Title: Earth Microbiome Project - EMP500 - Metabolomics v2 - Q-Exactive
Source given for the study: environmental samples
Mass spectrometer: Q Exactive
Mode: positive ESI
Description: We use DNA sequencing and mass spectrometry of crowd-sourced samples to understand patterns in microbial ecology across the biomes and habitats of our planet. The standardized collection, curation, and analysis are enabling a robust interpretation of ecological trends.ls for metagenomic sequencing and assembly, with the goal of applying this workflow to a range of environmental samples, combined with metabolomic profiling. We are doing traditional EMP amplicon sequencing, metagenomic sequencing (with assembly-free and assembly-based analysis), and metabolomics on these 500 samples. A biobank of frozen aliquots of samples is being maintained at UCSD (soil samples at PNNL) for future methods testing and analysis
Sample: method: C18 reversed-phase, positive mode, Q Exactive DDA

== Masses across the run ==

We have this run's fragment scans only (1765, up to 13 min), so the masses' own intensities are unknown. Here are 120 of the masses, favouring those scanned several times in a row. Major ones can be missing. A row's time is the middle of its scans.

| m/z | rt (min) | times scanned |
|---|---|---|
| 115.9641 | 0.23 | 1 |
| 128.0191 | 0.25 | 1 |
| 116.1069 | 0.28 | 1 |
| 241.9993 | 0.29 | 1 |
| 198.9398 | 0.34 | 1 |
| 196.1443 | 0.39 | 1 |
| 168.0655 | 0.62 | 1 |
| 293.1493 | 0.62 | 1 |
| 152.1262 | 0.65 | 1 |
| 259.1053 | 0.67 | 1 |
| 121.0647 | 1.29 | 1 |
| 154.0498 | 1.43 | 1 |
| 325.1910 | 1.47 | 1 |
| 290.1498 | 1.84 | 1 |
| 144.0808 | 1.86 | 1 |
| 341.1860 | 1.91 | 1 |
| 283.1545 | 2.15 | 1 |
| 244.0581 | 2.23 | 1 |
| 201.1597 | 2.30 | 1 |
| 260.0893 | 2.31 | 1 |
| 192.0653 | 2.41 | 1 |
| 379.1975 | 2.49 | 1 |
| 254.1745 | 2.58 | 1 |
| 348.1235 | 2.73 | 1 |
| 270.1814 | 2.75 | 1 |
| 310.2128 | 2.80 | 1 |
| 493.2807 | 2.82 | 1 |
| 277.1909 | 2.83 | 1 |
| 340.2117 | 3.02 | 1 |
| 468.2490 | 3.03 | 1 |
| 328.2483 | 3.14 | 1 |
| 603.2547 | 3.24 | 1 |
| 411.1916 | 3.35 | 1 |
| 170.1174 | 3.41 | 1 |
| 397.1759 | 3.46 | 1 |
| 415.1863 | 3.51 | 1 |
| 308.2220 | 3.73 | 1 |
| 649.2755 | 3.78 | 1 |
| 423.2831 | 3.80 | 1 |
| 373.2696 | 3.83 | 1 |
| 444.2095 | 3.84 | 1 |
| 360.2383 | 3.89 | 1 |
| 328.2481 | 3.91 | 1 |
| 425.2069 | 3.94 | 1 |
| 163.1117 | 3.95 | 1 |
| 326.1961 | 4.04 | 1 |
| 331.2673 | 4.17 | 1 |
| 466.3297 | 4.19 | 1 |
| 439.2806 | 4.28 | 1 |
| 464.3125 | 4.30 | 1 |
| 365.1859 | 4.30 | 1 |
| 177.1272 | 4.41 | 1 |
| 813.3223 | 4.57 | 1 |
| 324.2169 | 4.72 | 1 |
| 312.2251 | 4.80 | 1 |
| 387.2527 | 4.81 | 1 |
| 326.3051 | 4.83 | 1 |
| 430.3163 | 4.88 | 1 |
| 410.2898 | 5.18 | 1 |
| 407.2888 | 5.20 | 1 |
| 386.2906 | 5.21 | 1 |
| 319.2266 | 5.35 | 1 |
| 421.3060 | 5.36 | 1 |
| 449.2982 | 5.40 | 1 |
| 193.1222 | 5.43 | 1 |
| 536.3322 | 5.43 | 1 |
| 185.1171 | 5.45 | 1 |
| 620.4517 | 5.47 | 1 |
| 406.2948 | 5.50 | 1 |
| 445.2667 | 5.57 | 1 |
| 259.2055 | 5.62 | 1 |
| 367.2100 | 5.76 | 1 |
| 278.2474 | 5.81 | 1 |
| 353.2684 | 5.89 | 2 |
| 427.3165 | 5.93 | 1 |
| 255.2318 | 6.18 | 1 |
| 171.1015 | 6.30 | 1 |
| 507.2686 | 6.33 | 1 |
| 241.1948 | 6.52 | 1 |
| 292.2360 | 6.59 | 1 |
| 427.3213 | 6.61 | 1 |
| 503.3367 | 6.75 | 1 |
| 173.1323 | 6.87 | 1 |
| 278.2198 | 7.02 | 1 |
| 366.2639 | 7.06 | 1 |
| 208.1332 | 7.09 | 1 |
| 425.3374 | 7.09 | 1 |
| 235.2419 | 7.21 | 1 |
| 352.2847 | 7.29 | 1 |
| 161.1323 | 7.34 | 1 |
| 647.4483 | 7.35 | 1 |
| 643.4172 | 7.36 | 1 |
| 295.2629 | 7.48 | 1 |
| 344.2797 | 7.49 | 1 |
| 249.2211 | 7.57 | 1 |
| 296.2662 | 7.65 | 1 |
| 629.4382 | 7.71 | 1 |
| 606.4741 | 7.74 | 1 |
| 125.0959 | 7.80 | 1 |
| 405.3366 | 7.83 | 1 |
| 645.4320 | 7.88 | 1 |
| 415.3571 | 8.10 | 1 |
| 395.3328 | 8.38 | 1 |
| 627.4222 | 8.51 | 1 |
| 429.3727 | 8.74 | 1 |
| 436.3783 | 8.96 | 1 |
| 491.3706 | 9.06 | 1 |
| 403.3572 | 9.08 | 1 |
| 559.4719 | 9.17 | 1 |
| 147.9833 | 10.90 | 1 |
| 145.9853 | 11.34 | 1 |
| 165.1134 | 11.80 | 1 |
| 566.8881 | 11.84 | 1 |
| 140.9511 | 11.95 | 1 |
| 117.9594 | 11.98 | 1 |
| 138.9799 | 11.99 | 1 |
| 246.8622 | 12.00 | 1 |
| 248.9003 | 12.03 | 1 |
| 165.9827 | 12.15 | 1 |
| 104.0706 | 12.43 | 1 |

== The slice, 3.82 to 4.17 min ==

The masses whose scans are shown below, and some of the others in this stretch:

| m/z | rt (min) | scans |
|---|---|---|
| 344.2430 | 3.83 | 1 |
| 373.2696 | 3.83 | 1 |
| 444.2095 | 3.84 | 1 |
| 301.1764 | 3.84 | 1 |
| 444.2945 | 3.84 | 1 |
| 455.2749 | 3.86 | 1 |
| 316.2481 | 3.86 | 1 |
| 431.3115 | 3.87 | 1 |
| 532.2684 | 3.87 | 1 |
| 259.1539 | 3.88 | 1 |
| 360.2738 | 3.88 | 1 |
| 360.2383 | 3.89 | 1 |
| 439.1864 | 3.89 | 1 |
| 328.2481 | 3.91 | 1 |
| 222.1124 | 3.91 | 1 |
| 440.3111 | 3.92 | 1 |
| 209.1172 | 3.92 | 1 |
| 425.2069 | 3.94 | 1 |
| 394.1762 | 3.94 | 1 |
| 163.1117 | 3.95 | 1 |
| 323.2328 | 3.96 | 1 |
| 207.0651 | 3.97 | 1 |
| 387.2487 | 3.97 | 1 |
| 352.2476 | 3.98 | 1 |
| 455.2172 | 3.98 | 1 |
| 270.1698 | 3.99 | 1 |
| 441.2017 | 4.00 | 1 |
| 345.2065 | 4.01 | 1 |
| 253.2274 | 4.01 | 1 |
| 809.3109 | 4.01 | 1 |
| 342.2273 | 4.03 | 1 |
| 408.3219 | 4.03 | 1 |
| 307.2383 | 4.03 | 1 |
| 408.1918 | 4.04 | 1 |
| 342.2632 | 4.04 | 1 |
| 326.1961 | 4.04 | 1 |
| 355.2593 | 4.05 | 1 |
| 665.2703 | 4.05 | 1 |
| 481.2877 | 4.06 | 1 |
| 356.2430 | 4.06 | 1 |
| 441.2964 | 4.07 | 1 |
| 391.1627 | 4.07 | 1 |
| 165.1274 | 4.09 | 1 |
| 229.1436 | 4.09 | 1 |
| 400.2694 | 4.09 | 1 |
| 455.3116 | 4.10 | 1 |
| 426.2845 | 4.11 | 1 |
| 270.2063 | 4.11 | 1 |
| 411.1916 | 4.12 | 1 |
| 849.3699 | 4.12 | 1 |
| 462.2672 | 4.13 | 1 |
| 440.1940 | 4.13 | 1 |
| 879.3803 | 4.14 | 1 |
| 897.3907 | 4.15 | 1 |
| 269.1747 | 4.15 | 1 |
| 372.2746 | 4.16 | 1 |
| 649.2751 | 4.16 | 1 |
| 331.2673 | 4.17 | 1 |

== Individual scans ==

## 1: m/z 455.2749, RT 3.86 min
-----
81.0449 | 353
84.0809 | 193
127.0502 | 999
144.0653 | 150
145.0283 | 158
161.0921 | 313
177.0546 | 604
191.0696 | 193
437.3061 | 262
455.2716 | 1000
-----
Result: Ranked ion formulas (unconfirmed): C23H39N2O7+, score 0.86. The first would be C23H38N2O7 as [M+H]+. Assuming C23H39N2O7+: fragment formulas: 191.0696 C11H11O3+, 177.0546 C10H9O3+, 161.0921 C6H13N2O3+, 145.0283 C9H5O2+, 144.0653 C6H10NO3+, 127.0502 C5H7N2O2+, 84.0809 C5H10N+, 81.0449 C4H5N2+.

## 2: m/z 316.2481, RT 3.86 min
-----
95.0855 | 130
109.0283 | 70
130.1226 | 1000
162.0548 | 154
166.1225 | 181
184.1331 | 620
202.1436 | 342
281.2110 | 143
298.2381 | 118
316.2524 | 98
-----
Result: Composition C17H34NO4+; not identified further.
Annotated peaks:
- 95.0855: C7H11+
- 109.0283: C6H5O2+
- 130.1226: C7H16NO+ (C10H18O3 lost)
- 166.1225: C10H16NO+
- 184.1331: C10H18NO2+ (C7H16O2 lost)
- 202.1436: C10H20NO3+ (C7H14O lost)
- 281.2110: C17H29O3+ (H2O + NH3 lost)
- 298.2381: C17H32NO3+ (H2O lost)

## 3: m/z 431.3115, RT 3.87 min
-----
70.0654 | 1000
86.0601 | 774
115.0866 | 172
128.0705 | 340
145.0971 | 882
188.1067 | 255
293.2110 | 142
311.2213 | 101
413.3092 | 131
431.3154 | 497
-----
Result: Tentative composition C22H43N2O6+. This spectrum alone may not be enough to confirm it.
Annotated peaks:
- 70.0654: C4H8N+
- 86.0601: C4H8NO+
- 115.0866: C5H11N2O+
- 128.0705: C6H10NO2+
- 145.0971: C6H13N2O2+
- 188.1067: C12H14NO+
- 311.2213: C18H31O4+ (C4H12N2O2 lost)
- 431.3154: C22H43N2O6+ precursor
Ranked candidates for C22H42N2O6 [M+H]+:
- N-3-hydroxy-13-methyl-hexadecanoyl glycyl-serine, CC(C)CCCCCCCCCCCC(O)CC(=O)NCC(=O)NC(CO)C(=O)O, p=18%
- not listed, p=82%

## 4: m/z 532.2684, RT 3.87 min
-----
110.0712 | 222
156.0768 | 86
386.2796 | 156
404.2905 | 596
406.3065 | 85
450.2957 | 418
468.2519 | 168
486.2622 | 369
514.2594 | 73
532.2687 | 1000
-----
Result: Mass differences fit CH2O2 to 486.2622, CH2O2 + H2O to 468.2519. Ranked ion formulas (unconfirmed): C24H42N3O8S+, score 0.78. The first would be C24H41N3O8S as [M+H]+. Assuming C24H42N3O8S+: fragment formulas: 514.2594 C24H40N3O7S+, 486.2622 C23H40N3O6S+, 468.2519 C23H38N3O5S+, 450.2957 C24H40N3O5+, 406.3065 C23H40N3O3+, 404.2905 C23H38N3O3+, 386.2796 C23H36N3O2+, 156.0768 C6H10N3O2+, 110.0712 C5H8N3+.

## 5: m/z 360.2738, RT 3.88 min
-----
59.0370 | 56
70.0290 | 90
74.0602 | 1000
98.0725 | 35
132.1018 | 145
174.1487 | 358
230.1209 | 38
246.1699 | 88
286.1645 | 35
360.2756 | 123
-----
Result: Tentative composition C19H38NO5+. A better scan would help confirm this.
Annotated peaks:
- 70.0290: C3H4NO+
- 74.0602: C3H8NO+
- 132.1018: C6H14NO2+
- 174.1487: C9H20NO2+ (C10H18O3 lost)
- 246.1699: C12H24NO4+ (C7H14O lost)
- 360.2756: C19H38NO5+ precursor

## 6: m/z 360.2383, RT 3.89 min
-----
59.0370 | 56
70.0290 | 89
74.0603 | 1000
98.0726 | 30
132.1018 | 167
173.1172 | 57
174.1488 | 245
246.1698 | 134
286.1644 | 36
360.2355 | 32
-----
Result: Tentative composition C18H34NO6+. A better scan would help confirm this.
Annotated peaks:
- 70.0290: C3H4NO+
- 74.0603: C3H8NO+
- 132.1018: C6H14NO2+
- 173.1172: C9H17O3+ (C9H17NO3 lost)
- 174.1488: C9H20NO2+ (C9H14O4 lost)
- 246.1698: C12H24NO4+ (C6H10O2 lost)
- 360.2355: C18H34NO6+ precursor

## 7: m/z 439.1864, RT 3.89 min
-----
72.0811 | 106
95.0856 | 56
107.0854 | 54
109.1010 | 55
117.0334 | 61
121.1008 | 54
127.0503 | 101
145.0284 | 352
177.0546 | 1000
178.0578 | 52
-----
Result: C24H27N2O6+; most likely C24H26N2O6 as [M+H]+. No structure assigned.
Annotated peaks:
- 72.0811: C4H10N+
- 95.0856: C7H11+
- 107.0854: C8H11+
- 109.1010: C8H13+
- 117.0334: C8H5O+
- 127.0503: C5H7N2O2+
- 145.0284: C9H5O2+
- 177.0546: C10H9O3+
Ranked candidates for C24H26N2O6 [M+H]+:
- COc1cc(C=CC(=O)N2CCN(C(=O)C=Cc3ccc(O)c(OC)c3)CC2)ccc1O, p=7%
- COc1cc(C=CC(=O)N2CCN(C(=O)C=Cc3ccc(O)c(CO)c3)CC2)ccc1O, p=5%
- not listed, p=88%

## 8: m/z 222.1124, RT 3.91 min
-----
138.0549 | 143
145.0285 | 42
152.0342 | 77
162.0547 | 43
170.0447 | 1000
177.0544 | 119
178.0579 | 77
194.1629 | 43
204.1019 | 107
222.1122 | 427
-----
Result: Tentative composition C12H16NO3+. Much of the strong signal is not assigned to this ion.

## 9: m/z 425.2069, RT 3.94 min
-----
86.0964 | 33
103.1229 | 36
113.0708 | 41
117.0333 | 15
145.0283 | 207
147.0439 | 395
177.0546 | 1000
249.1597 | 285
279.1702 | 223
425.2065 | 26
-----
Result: C24H29N2O5+; most likely C24H28N2O5 as [M+H]+. No structure assigned.
Annotated peaks:
- 113.0708: C5H9N2O+
- 145.0283: C9H5O2+
- 147.0439: C9H7O2+
- 177.0546: C10H9O3+
- 249.1597: C14H21N2O2+ (C10H8O3 lost)
- 279.1702: C15H23N2O3+ (C9H6O2 lost)
- 425.2065: C24H29N2O5+ precursor
Ranked candidates for C24H28N2O5 [M+H]+:
- COc1cc(C=CC(=O)NCCCCCNC(=O)C=Cc2ccc(O)cc2)ccc1O (in silico), p=22%
- not listed, p=78%

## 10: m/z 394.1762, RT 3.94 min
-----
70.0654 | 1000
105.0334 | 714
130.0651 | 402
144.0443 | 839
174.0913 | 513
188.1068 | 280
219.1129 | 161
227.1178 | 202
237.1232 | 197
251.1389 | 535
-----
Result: C22H24N3O4+; most likely C22H23N3O4 as [M+H]+. No structure assigned.
Annotated peaks:
- 70.0654: C4H8N+
- 105.0334: C7H5O+
- 130.0651: C9H8N+
- 144.0443: C9H6NO+
- 174.0913: C11H12NO+
- 188.1068: C12H14NO+
- 219.1129: C12H15N2O2+ (C10H9NO2 lost)
- 227.1178: C14H15N2O+ (C8H9NO3 lost)
- 237.1232: C12H17N2O3+ (C10H7NO lost)
- 251.1389: C13H19N2O3+ (C9H5NO lost)
Ranked candidates for C22H23N3O4 [M+H]+:
- O=C(Cc1c[nH]c2ccccc12)NC(CCCNC(=O)c1ccccc1)C(=O)O (in silico), p=12%
- O=C(Cc1c[nH]c2ccccc12)NCCCC(NC(=O)c1ccccc1)C(=O)O (in silico), p=7%
- not listed, p=81%

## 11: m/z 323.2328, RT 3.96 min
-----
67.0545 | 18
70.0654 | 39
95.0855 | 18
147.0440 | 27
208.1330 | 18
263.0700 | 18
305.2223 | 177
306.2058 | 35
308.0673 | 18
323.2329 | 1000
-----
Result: Composition C18H31N2O3+; not identified further.
Annotated peaks:
- 67.0545: C5H7+
- 70.0654: C4H8N+
- 95.0855: C7H11+
- 147.0440: C9H7O2+
- 208.1330: C12H18NO2+ (C6H13NO lost)
- 305.2223: C18H29N2O2+ (H2O lost)
- 306.2058: C18H28NO3+ (NH3 lost)
- 323.2329: C18H31N2O3+ precursor

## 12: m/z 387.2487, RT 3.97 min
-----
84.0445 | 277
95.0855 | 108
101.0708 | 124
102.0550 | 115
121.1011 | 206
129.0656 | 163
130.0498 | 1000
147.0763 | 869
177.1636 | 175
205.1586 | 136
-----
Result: C19H35N2O6+; most likely C19H34N2O6 as [M+H]+. No structure assigned. Likely class: Carboxylic acids and derivatives.
Annotated peaks:
- 84.0445: C4H6NO+
- 95.0855: C7H11+
- 101.0708: C4H9N2O+
- 102.0550: C4H8NO2+
- 129.0656: C5H9N2O2+
- 130.0498: C5H8NO3+
- 147.0763: C5H11N2O3+
- 177.1636: C13H21+
- 205.1586: C14H21O+ (C5H14N2O5 lost)

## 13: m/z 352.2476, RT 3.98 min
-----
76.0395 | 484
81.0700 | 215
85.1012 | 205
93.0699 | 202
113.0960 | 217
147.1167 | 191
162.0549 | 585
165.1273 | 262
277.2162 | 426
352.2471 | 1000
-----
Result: Tentative composition C20H34NO4+.
Annotated peaks:
- 76.0395: C2H6NO2+
- 81.0700: C6H9+
- 85.1012: C6H13+
- 93.0699: C7H9+
- 113.0960: C7H13O+
- 147.1167: C11H15+
- 162.0549: C9H8NO2+
- 165.1273: C11H17O+ (C9H17NO3 lost)
- 277.2162: C18H29O2+ (C2H5NO2 lost)
- 352.2471: C20H34NO4+ precursor

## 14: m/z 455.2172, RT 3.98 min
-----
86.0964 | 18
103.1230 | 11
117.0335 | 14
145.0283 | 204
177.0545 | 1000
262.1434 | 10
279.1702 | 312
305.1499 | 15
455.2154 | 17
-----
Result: C25H31N2O6+; most likely C25H30N2O6 as [M+H]+. No structure assigned.
Annotated peaks:
- 145.0283: C9H5O2+
- 177.0545: C10H9O3+
- 279.1702: C15H23N2O3+ (C10H8O3 lost)
- 455.2154: C25H31N2O6+ precursor
Ranked candidates for C25H30N2O6 [M+H]+:
- COc1cc(C=CC(=O)NCCCCCNC(=O)C=Cc2ccc(O)c(OC)c2)ccc1O (in silico), p=21%
- not listed, p=79%

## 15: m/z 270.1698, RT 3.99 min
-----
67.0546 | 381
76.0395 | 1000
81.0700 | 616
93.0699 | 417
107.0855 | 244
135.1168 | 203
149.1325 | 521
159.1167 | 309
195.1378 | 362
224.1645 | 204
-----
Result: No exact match. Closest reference: FA 11:1 amide of glycine ([M+H]+ 242.1751), shifted by +27.9949 (+CO). Ion C14H24NO4+, neutral C14H23NO4. The link is tentative.
Annotated peaks:
- 67.0546: C5H7+
- 76.0395: C2H6NO2+ (C12H18O2 lost)
- 81.0700: C6H9+ (C8H15NO4 lost)
- 93.0699: C7H9+ (C7H15NO4 lost)
- 107.0855: C8H11+ (C6H13NO4 lost)
- 149.1325: C11H17+ (C3H7NO4 lost)
- 195.1378: C12H19O2+ (C2H5NO2 lost)
- 224.1645: C13H22NO2+ (CH2O2 lost)

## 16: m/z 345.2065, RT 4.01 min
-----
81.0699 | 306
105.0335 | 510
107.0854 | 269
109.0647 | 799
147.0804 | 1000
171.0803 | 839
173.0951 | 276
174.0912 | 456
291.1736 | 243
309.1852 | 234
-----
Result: Mass differences fit 2 H2O to 309.1852, 3 H2O to 291.1736. Fragments with one fitting formula: 109.0647 C7H9O+, 107.0854 C8H11+, 81.0699 C6H9+.

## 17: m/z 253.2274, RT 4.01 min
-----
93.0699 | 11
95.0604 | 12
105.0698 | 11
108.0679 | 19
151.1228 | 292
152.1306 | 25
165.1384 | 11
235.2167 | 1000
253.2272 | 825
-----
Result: C15H29N2O+; most likely C15H28N2O as [M+H]+. No structure assigned.
Annotated peaks:
- 151.1228: C9H15N2+ (C6H14O lost)
- 235.2167: C15H27N2+ (H2O lost)
- 253.2272: C15H29N2O+ precursor

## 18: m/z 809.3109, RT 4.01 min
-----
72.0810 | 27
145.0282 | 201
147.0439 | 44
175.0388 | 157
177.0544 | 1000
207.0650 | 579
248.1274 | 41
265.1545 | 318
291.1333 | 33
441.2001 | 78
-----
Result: Tentative composition C41H49N2O15+.
Annotated peaks:
- 145.0282: C9H5O2+
- 147.0439: C9H7O2+
- 175.0388: C10H7O3+
- 177.0544: C10H9O3+
- 207.0650: C11H11O4+
- 248.1274: C14H18NO3+
- 265.1545: C14H21N2O3+

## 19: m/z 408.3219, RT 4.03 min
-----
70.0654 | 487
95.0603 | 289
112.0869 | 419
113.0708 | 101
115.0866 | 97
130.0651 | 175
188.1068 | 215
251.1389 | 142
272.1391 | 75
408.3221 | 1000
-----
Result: Tentative composition C23H42N3O3+.
Annotated peaks:
- 70.0654: C4H8N+
- 95.0603: C5H7N2+
- 112.0869: C5H10N3+
- 113.0708: C5H9N2O+
- 115.0866: C5H11N2O+
- 130.0651: C9H8N+
- 188.1068: C12H14NO+
- 251.1389: C13H19N2O3+ (C10H23N lost)
- 408.3221: C23H42N3O3+ precursor

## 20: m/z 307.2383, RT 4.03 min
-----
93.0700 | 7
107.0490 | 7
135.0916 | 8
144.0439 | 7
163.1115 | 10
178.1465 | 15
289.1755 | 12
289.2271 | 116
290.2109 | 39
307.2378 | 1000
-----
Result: Composition C18H31N2O2+; not identified further.
Annotated peaks:
- 93.0700: C7H9+
- 107.0490: C7H7O+
- 135.0916: C8H11N2+ (C10H20O2 lost)
- 144.0439: C9H6NO+
- 163.1115: C11H15O+ (C7H16N2O lost)
- 178.1465: C11H18N2+•
- 289.2271: C18H29N2O+ (H2O lost)
- 290.2109: C18H28NO2+ (NH3 lost)
- 307.2378: C18H31N2O2+ precursor

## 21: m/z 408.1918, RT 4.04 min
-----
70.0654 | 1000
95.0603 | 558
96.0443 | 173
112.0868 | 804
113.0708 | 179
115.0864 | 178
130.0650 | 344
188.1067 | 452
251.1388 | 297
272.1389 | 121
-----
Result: C23H26N3O4+; most likely C23H25N3O4 as [M+H]+. No structure assigned. Another ion of the same compound would help confirm this.
Annotated peaks:
- 70.0654: C4H8N+
- 95.0603: C5H7N2+
- 96.0443: C5H6NO+
- 112.0868: C5H10N3+
- 113.0708: C5H9N2O+
- 115.0864: C5H11N2O+
- 130.0650: C9H8N+
- 188.1067: C12H14NO+
- 251.1388: C13H19N2O3+ (C10H7NO lost)
- 272.1389: C15H18N3O2+ (C8H8O2 lost)

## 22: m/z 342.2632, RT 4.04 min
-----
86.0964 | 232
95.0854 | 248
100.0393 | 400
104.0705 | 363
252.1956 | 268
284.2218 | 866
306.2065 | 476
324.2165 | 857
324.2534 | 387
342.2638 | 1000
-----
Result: Tentative composition C19H36NO4+.
Annotated peaks:
- 86.0964: C5H12N+
- 95.0854: C7H11+
- 100.0393: C4H6NO2+
- 104.0705: C4H10NO2+
- 252.1956: C15H26NO2+ (C4H10O2 lost)
- 284.2218: C16H30NO3+ (C3H6O lost)
- 324.2534: C19H34NO3+ (H2O lost)
- 342.2638: C19H36NO4+ precursor

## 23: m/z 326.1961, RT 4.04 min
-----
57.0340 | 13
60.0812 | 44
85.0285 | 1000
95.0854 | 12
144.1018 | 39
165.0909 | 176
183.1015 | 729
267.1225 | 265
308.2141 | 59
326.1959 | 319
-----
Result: Fragments are those of a acylcarnitine. Mass fits CAR 10:3;O, C17H27NO5, as [M+H]+.
Annotated peaks:
- 60.0812: C3H10N+
- 85.0285: C4H5O2+
- 165.0909: C10H13O2+ (C7H15NO3 lost)
- 183.1015: C10H15O3+ (C7H13NO2 lost)
- 267.1225: C14H19O5+ (C3H9N lost)
- 326.1959: C17H28NO5+ precursor

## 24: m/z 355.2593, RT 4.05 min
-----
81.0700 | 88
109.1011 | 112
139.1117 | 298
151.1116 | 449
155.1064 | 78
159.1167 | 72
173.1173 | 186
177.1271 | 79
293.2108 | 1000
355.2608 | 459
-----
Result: Tentative composition C19H35N2O4+.
Annotated peaks:
- 81.0700: C6H9+
- 109.1011: C8H13+
- 139.1117: C9H15O+
- 151.1116: C10H15O+
- 155.1064: C9H15O2+
- 159.1167: C12H15+
- 173.1173: C9H17O3+ (C10H18N2O lost)
- 177.1271: C12H17O+ (C7H18N2O3 lost)
- 293.2108: C18H29O3+ (CH6N2O lost)
- 355.2608: C19H35N2O4+ precursor

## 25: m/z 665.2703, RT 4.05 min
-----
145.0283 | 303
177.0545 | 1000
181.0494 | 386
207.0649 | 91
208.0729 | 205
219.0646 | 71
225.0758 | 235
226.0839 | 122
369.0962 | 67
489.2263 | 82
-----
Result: Ranked ion formulas (unconfirmed): C35H41N2O11+, score 0.23.

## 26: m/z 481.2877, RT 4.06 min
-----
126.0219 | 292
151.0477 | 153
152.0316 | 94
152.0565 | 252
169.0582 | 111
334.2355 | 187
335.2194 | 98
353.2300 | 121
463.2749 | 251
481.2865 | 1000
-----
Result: Unknown.

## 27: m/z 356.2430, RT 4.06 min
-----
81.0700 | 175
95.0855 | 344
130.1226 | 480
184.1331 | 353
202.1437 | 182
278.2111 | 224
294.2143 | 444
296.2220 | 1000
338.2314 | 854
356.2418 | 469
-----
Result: Composition C19H34NO5+; not identified further.
Annotated peaks:
- 81.0700: C6H9+
- 95.0855: C7H11+
- 130.1226: C7H16NO+
- 184.1331: C10H18NO2+ (C9H16O3 lost)
- 202.1437: C10H20NO3+ (C9H14O2 lost)
- 278.2111: C17H28NO2+ (C2H6O3 lost)
- 296.2220: C17H30NO3+ (C2H4O2 lost)
- 338.2314: C19H32NO4+ (H2O lost)
- 356.2418: C19H34NO5+ precursor

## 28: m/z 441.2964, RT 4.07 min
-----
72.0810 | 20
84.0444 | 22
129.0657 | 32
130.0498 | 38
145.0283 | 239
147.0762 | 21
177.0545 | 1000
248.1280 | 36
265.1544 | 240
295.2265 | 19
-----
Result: Tentative composition C23H41N2O6+. Another ion of the same compound would help confirm this.
Annotated peaks:
- 145.0283: C9H5O2+
- 177.0545: C10H9O3+
- 265.1544: C14H21N2O3+ (C9H20O3 lost)

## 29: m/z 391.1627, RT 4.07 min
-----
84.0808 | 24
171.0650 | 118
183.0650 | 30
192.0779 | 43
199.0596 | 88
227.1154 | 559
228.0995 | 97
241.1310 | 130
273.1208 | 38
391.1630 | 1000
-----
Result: Tentative composition C21H24N2NaO4+.
Annotated peaks:
- 84.0808: C5H10N+
- 171.0650: C8H11O4+
- 183.0650: C9H11O4+
- 192.0779: C12H11NNa+ (C9H13NO4 lost)
- 199.0596: C10H10NNaO2+•
- 227.1154: C12H16N2NaO+ (C9H8O3 lost)
- 228.0995: C12H15NNaO2+ (C9H9NO2 lost)
- 241.1310: C13H18N2NaO+ (C8H6O3 lost)
- 273.1208: C13H18N2NaO3+ (C8H6O lost)
- 391.1630: C21H24N2NaO4+ precursor

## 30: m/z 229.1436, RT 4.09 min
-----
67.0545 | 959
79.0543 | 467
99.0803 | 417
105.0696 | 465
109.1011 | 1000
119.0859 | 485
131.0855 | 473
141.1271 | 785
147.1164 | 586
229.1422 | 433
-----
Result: Fragments with one fitting formula: 141.1271 C9H17O+, 109.1011 C8H13+, 99.0803 C6H11O+, 79.0543 C6H7+, 67.0545 C5H7+.

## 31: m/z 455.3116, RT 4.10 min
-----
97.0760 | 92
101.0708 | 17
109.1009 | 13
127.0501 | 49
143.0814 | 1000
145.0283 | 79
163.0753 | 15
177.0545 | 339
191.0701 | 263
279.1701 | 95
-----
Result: Tentative composition C27H44NaO4+. Another ion of the same compound would help confirm this. Much of the strong signal is not assigned to this ion.

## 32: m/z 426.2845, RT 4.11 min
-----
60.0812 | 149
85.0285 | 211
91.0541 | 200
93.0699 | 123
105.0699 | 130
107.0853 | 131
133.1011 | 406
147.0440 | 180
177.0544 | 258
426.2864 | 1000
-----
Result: Level 3: CAR 16:3;O2 | C23H39NO6 | [M+H]+.
Annotated peaks:
- 60.0812: C3H10N+
- 85.0285: C4H5O2+
- 91.0541: C7H7+
- 93.0699: C7H9+
- 105.0699: C8H9+
- 107.0853: C8H11+
- 147.0440: C9H7O2+
- 177.0544: C10H9O3+
- 426.2864: C23H40NO6+ precursor

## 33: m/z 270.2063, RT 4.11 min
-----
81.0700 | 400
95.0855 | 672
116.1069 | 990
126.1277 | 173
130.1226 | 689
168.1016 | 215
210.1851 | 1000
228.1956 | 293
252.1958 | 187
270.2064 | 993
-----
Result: Composition C15H28NO3+; not identified further.
Annotated peaks:
- 81.0700: C6H9+ (C9H19NO3 lost)
- 95.0855: C7H11+ (C8H17NO3 lost)
- 116.1069: C6H14NO+ (C9H14O2 lost)
- 126.1277: C8H16N+ (C7H12O3 lost)
- 130.1226: C7H16NO+ (C8H12O2 lost)
- 168.1016: C9H14NO2+ (C6H14O lost)
- 210.1851: C13H24NO+ (C2H4O2 lost)
- 228.1956: C13H26NO2+ (C2H2O lost)
- 252.1958: C15H26NO2+ (H2O lost)
- 270.2064: C15H28NO3+ precursor

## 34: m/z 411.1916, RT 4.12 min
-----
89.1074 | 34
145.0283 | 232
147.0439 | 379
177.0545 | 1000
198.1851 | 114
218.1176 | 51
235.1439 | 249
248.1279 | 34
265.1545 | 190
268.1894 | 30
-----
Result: Likely COc1cc(C=CC(=O)NCCCCNC(=O)C=Cc2ccc(O)cc2)ccc1O (C23H26N2O5, [M+H]+). Likely class: Cinnamic acids and derivatives.
Annotated peaks:
- 145.0283: C9H5O2+
- 147.0439: C9H7O2+ coumaroyl acylium
- 177.0545: C10H9O3+ feruloyl acylium
- 218.1176: C13H16NO2+ (*CCCCNC(=O)C=Cc1ccc(O)cc1)
- 235.1439: C13H19N2O2+ (*NCCCCNC(=O)C=Cc1ccc(O)cc1)
- 265.1545: C14H21N2O3+ (C9H6O2 lost)
Ranked candidates for C23H26N2O5 [M+H]+:
- COc1cc(C=CC(=O)NCCCCNC(=O)C=Cc2ccc(O)cc2)ccc1O, p=72%
- Coumaroyl feruloylputrescine, COc1cc(C=CC(=O)N(CCCCN)C(=O)C=Cc2ccc(O)cc2)ccc1O, p=4%
- not listed, p=24%

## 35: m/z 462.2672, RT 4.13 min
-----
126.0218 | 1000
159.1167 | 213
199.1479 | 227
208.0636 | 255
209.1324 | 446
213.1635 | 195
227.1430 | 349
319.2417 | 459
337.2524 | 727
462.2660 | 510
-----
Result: Tentative composition C26H40NO4S+.
Annotated peaks:
- 126.0218: C2H8NO3S+
- 159.1167: C12H15+
- 199.1479: C15H19+
- 208.0636: C7H14NO4S+
- 209.1324: C16H17+
- 213.1635: C16H21+
- 227.1430: C16H19O+
- 319.2417: C24H31+
- 337.2524: C24H33O+ (C2H7NO3S lost)
- 462.2660: C26H40NO4S+ precursor

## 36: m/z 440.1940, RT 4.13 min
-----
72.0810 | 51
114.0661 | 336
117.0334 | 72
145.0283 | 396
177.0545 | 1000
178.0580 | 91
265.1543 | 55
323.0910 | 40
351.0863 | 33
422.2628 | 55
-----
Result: Reads as metal adduct ion.

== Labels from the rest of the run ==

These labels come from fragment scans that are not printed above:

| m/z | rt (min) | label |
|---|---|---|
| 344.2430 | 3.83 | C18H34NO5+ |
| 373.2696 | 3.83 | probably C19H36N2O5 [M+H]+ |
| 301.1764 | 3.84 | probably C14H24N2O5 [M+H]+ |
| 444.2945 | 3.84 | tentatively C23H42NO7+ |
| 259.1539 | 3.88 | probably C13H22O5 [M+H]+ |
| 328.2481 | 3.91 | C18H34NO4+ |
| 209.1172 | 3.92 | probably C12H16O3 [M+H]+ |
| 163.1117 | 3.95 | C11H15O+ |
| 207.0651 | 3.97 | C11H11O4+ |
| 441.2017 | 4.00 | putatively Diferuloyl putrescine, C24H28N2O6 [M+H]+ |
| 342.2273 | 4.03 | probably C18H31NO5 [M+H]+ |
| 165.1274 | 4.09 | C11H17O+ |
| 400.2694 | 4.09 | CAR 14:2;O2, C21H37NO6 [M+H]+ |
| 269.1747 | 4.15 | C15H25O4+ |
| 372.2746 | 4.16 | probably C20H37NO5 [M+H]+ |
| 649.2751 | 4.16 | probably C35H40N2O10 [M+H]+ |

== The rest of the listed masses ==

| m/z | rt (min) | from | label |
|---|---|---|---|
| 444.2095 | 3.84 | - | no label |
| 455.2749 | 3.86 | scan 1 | no label |
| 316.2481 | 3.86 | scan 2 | C17H34NO4+ |
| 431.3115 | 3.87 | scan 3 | tentatively C22H43N2O6+ |
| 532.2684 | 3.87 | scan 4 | no label |
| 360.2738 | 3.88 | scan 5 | tentatively C19H38NO5+ |
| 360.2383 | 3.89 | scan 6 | tentatively C18H34NO6+ |
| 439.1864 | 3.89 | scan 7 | probably C24H26N2O6 [M+H]+ |
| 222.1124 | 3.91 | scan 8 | tentatively C12H16NO3+ (the spectrum may be mixed) |
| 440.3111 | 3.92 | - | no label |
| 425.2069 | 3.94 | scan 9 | probably C24H28N2O5 [M+H]+ |
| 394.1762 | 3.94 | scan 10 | probably C22H23N3O4 [M+H]+ |
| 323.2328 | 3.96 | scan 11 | C18H31N2O3+ |
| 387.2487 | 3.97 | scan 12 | probably C19H34N2O6 [M+H]+ |
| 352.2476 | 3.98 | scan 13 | tentatively C20H34NO4+ |
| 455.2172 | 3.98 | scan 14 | probably C25H30N2O6 [M+H]+ |
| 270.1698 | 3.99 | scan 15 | probably C14H23NO4 [M+H]+ |
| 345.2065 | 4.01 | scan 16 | no label |
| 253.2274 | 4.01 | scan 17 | probably C15H28N2O [M+H]+ |
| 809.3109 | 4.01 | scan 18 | tentatively C41H49N2O15+ |
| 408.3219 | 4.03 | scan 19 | tentatively C23H42N3O3+ |
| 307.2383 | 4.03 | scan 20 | C18H31N2O2+ |
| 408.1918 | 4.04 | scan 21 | probably C23H25N3O4 [M+H]+ |
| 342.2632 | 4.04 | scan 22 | tentatively C19H36NO4+ |
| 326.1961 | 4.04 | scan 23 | CAR 10:3;O, C17H27NO5 [M+H]+ |
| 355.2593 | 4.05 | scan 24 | tentatively C19H35N2O4+ |
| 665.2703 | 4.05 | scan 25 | no label |
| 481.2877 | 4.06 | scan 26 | no label |
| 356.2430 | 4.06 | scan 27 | C19H34NO5+ |
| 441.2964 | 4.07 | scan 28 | tentatively C23H41N2O6+ |
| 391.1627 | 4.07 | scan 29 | tentatively C21H24N2NaO4+ |
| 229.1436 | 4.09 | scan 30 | no label |
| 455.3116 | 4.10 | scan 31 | tentatively C27H44NaO4+ (the spectrum may be mixed) |
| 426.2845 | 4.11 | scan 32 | CAR 16:3;O2, C23H39NO6 [M+H]+ |
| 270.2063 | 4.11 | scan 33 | C15H28NO3+ |
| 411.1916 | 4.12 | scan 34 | likely COc1cc(C=CC(=O)NCCCCNC(=O)C=Cc2ccc(O)cc2)ccc1O, C23H26N2O5 [M+H]+ |
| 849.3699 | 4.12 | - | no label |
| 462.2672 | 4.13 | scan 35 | tentatively C26H40NO4S+ |
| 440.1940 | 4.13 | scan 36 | probably a metal adduct ion |
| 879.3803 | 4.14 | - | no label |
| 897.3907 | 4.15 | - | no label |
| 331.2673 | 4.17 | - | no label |